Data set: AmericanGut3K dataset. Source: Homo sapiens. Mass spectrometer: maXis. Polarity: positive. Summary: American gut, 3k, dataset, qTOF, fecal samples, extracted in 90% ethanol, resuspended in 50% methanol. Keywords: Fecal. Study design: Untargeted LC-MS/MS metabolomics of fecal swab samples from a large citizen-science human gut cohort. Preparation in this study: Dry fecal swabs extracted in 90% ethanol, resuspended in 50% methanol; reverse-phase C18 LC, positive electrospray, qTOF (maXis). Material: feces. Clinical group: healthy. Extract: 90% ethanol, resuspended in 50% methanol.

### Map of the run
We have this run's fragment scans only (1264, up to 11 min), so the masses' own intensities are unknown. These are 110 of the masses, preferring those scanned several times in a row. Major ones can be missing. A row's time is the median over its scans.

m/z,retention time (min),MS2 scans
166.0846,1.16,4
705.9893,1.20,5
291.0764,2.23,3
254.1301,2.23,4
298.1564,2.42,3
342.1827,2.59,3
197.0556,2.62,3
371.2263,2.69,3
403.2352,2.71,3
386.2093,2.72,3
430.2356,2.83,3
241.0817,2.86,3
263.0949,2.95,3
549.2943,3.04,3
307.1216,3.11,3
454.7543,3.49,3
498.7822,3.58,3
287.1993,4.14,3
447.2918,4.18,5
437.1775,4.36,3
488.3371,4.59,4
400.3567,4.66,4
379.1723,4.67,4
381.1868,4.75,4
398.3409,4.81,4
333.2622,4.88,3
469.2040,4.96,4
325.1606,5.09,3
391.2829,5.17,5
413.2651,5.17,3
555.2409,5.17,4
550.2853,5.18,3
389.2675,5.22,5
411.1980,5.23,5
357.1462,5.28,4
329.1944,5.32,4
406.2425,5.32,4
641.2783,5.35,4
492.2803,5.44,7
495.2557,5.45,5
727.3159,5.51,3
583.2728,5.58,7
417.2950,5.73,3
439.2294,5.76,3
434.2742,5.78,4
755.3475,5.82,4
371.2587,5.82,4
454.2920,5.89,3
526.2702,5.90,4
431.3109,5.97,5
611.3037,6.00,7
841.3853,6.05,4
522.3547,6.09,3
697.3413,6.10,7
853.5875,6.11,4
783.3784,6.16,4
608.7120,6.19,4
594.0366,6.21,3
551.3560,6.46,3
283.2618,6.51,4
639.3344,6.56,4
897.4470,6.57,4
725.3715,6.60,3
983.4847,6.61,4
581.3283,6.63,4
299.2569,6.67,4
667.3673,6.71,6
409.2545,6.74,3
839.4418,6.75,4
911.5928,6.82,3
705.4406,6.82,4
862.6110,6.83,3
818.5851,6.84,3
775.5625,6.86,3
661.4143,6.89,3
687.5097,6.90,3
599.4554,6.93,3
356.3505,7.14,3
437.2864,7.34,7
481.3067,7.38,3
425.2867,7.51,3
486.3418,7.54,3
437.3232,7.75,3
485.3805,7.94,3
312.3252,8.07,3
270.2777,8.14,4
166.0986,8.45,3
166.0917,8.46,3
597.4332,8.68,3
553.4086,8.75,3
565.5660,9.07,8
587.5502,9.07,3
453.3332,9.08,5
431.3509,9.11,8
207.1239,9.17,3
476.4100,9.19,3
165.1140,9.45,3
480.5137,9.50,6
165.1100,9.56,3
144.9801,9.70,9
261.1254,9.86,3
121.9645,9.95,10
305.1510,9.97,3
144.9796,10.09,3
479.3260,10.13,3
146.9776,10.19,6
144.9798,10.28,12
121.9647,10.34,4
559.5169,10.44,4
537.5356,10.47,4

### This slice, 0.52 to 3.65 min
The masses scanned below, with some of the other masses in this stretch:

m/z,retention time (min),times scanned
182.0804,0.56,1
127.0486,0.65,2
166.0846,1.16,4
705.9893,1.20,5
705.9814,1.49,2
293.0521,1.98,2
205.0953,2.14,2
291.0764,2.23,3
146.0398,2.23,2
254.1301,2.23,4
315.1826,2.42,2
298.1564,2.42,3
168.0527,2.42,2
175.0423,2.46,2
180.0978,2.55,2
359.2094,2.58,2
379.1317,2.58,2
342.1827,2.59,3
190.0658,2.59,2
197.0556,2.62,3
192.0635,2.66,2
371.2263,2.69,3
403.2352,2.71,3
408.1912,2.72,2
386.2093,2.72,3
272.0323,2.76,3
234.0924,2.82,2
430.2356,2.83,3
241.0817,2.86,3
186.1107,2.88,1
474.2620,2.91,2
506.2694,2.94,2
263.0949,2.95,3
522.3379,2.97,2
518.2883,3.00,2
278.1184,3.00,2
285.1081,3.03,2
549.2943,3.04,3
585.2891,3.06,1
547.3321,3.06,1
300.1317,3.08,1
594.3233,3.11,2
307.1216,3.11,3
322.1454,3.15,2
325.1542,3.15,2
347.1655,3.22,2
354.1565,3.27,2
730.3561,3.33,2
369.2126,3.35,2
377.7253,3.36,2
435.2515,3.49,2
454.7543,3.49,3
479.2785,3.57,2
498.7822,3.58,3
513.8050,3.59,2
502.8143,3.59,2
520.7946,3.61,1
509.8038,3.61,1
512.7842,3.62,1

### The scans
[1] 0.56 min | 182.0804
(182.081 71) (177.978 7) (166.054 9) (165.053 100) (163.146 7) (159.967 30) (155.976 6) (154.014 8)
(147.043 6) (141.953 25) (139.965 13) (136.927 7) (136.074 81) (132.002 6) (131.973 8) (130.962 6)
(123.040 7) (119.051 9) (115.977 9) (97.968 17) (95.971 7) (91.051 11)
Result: Best ion formula, uncertain: C9H12NO3+. A better scan would help confirm this.

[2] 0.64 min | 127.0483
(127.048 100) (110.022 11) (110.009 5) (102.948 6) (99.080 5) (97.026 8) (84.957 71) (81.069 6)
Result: Neutral losses: NH3 to 110.022.

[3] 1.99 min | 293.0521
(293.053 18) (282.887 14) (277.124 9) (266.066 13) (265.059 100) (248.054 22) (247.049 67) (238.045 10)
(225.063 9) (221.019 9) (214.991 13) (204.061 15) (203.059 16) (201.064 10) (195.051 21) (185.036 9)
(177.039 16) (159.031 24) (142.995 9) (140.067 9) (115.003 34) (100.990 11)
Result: Reads as calcium adduct ion (CaC9H17O8+). A better scan would help confirm this. Confidence 0.72.

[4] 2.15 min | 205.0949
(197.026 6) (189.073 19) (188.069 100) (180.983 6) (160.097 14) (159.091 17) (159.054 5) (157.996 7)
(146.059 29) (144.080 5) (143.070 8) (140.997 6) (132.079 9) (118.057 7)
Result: Neutral losses: NH3 to 188.069. Fragments with one fitting formula: 159.091 C10H11N2+. Often a marker: 159.091 (tryptophan immonium); isomers are possible. Formula candidates: C9H12F3N2+ 0.29.

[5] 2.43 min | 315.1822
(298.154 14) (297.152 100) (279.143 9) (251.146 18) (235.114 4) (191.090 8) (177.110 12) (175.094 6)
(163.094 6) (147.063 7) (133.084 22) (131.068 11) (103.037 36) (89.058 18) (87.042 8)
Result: Reads as magnesium adduct ion (MgC15H31O3S+). Confidence 0.50.

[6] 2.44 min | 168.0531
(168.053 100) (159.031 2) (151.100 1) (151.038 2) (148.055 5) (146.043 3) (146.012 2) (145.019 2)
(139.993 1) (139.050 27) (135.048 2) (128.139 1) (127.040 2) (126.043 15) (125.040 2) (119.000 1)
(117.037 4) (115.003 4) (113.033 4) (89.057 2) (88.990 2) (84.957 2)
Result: Neutral losses: C2H2O to 126.043.

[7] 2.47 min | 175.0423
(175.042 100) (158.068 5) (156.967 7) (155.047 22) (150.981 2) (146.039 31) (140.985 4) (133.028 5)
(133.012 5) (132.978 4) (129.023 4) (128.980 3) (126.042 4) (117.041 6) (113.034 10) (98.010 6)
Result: Best ion formula, uncertain: C7H11O3S+. This ion alone may not settle the call.

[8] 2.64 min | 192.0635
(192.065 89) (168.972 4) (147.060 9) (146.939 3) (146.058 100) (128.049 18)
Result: Neutral losses: CH2O2 to 146.058. Fragments with one fitting formula: 128.049 C9H6N+.

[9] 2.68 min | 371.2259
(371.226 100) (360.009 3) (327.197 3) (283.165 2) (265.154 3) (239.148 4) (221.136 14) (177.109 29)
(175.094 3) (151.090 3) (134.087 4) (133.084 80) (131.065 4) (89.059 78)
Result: Composition C16H35O9+; not identified further. A better scan would help confirm this.

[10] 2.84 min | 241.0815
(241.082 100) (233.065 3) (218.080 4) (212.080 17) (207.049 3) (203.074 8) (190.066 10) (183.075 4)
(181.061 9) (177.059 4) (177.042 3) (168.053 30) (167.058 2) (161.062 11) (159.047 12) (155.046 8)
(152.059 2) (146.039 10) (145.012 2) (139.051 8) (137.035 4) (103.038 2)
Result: Neutral losses: C2H4O2 to 181.061. Fragments with one fitting formula: 103.038 C4H7O3+.

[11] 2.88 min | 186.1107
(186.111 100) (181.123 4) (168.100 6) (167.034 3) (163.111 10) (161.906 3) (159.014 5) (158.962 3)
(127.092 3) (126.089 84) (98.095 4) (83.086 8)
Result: Neutral losses: C2H4O2 to 126.089. Fragments with one fitting formula: 98.095 C6H12N+.

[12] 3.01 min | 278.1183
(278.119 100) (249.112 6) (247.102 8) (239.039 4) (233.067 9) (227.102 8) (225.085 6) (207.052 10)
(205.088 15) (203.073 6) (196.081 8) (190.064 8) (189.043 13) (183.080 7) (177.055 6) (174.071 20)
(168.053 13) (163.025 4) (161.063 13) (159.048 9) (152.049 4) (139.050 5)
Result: No annotation.

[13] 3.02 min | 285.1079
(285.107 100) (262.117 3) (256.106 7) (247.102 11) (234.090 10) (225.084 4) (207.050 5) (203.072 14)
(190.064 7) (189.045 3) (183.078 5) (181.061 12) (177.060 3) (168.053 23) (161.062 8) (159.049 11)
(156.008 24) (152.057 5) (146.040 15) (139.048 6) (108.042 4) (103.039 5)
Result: Best ion formula, uncertain: C15H18NaO4+. A better scan would help confirm this.

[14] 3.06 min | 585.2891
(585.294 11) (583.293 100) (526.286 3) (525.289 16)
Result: Best ion formula, uncertain: C24H50KO13+. This ion alone may not settle the call. Some main peaks are unassigned, so the spectrum may be mixed.

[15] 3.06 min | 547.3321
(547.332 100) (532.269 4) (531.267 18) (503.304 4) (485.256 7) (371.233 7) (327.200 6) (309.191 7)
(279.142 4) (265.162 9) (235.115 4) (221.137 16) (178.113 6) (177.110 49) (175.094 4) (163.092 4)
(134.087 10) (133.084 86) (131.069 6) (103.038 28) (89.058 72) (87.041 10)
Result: Best ion formula, uncertain: C24H51O13+. A better scan would help confirm this. Some main peaks are unassigned, so the spectrum may be mixed.

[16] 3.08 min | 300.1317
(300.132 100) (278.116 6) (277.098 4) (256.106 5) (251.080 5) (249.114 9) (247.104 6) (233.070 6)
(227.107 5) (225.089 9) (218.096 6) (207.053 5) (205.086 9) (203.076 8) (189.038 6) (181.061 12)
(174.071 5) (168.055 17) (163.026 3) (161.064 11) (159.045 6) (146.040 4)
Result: No annotation.

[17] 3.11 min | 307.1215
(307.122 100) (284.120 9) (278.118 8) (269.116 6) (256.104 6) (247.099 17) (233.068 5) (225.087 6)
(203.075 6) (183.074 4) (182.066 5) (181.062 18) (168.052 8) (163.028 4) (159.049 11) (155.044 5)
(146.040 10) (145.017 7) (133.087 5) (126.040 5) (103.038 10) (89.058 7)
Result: Neutral losses: C2H4O2 to 247.099. Fragments with one fitting formula: 133.087 C6H13O3+, 103.038 C4H7O3+. Often a marker: 133.087 (polyethylene glycol unit); isomers are possible.

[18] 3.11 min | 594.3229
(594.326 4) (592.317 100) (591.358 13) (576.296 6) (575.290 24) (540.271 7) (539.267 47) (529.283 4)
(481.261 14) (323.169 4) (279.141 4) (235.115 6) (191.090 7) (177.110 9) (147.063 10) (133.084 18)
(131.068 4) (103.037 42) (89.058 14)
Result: Best ion formula, uncertain: C30H45N5NaO6+. This spectrum alone may not be enough to confirm it.

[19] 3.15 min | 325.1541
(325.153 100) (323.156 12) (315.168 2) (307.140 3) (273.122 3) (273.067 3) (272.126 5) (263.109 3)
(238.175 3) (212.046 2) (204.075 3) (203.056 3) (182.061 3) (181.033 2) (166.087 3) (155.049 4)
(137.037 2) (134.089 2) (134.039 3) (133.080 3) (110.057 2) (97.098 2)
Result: Best ion formula, uncertain: C19H21N2O3+.

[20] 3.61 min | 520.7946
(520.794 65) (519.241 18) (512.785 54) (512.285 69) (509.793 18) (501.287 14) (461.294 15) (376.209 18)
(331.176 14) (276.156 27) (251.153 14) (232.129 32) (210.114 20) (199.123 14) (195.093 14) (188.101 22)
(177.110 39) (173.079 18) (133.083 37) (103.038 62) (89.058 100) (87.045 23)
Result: Fragments with one fitting formula: 103.038 C4H7O3+, 87.045 C4H7O2+.

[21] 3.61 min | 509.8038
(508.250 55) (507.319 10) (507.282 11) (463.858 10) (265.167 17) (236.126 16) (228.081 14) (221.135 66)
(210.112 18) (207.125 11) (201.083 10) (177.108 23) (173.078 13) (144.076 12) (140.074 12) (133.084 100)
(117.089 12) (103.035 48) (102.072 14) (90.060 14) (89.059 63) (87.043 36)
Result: Fragments with one fitting formula: 144.076 C5H10N3O2+, 89.059 C4H9O2+. Often a marker: 89.059 (polyethylene glycol unit); isomers are possible.

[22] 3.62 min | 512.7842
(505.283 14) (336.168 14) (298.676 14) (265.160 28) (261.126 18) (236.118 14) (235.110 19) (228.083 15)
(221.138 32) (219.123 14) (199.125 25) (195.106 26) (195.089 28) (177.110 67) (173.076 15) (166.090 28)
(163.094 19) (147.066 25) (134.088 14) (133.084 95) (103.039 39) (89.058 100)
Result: Fragments with one fitting formula: 103.039 C4H7O3+.

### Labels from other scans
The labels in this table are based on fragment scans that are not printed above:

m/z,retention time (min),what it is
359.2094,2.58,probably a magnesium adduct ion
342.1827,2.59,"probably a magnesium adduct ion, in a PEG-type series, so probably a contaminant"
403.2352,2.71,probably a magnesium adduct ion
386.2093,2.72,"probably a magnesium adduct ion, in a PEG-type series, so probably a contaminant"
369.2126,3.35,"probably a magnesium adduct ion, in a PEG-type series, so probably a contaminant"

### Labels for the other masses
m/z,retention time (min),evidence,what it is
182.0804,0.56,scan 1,tentatively C9H12NO3+
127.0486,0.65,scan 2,unknown
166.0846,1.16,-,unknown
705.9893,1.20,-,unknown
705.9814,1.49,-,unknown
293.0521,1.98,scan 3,probably a calcium adduct ion
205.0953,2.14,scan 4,unknown
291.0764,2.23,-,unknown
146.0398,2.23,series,"likely an ethoxylated polymer, in a series 44.026 Da apart in neutral mass"
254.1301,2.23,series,"likely an ethoxylated polymer, in a series 44.026 Da apart in neutral mass"
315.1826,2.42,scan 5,probably a magnesium adduct ion
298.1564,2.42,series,"likely an ethoxylated polymer, in a series 44.026 Da apart in neutral mass"
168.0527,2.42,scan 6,unknown
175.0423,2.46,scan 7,"tentatively C7H11O3S+, in a PEG-type series, so probably a contaminant"
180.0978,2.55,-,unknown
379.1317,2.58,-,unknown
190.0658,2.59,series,"likely an ethoxylated polymer, in a series 44.026 Da apart in neutral mass"
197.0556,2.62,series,"likely an ethoxylated polymer, in a series 44.026 Da apart in neutral mass"
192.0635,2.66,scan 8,unknown
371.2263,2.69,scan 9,probably C16H35O9+
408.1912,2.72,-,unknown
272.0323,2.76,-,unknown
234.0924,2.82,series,"likely an ethoxylated polymer, in a series 44.026 Da apart in neutral mass"
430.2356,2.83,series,"likely an ethoxylated polymer, in a series 44.026 Da apart in neutral mass"
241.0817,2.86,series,"likely an ethoxylated polymer, in a series 44.026 Da apart in neutral mass"
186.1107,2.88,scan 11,unknown
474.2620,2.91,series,"likely an ethoxylated polymer, in a series 44.026 Da apart in neutral mass"
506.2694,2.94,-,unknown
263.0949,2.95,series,"likely an ethoxylated polymer, in a series 44.026 Da apart in neutral mass"
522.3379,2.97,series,"likely an ethoxylated polymer, in a series 44.026 Da apart in neutral mass"
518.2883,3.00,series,"likely an ethoxylated polymer, in a series 44.026 Da apart in neutral mass"
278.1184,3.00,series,"likely an ethoxylated polymer, in a series 44.026 Da apart in neutral mass"
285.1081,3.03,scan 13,"tentatively C15H18NaO4+, in a PEG-type series, so probably a contaminant"
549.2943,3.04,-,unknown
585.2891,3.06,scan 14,tentatively C24H50KO13+ (the spectrum may be mixed)
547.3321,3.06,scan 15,tentatively C24H51O13+ (the spectrum may be mixed)
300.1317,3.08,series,"likely an ethoxylated polymer, in a series 44.026 Da apart in neutral mass"
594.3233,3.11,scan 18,tentatively C30H45N5NaO6+
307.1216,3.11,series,"likely an ethoxylated polymer, in a series 44.026 Da apart in neutral mass"
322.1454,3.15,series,"likely an ethoxylated polymer, in a series 44.026 Da apart in neutral mass"
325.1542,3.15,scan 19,tentatively C19H21N2O3+
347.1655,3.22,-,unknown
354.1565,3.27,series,"likely an ethoxylated polymer, in a series 44.026 Da apart in neutral mass"
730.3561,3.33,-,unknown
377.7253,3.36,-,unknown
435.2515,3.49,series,"likely an ethoxylated polymer, in a series 44.026 Da apart in neutral mass"
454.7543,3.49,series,"likely an ethoxylated polymer, in a series 44.026 Da apart in neutral mass"
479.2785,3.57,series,"likely an ethoxylated polymer, in a series 44.026 Da apart in neutral mass"
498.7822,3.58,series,"likely an ethoxylated polymer, in a series 44.026 Da apart in neutral mass"
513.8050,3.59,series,"likely an ethoxylated polymer, in a series 44.026 Da apart in neutral mass"
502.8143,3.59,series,"likely an ethoxylated polymer, in a series 44.026 Da apart in neutral mass"
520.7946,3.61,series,"likely an ethoxylated polymer, in a series 44.026 Da apart in neutral mass"
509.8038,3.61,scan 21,unknown
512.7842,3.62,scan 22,unknown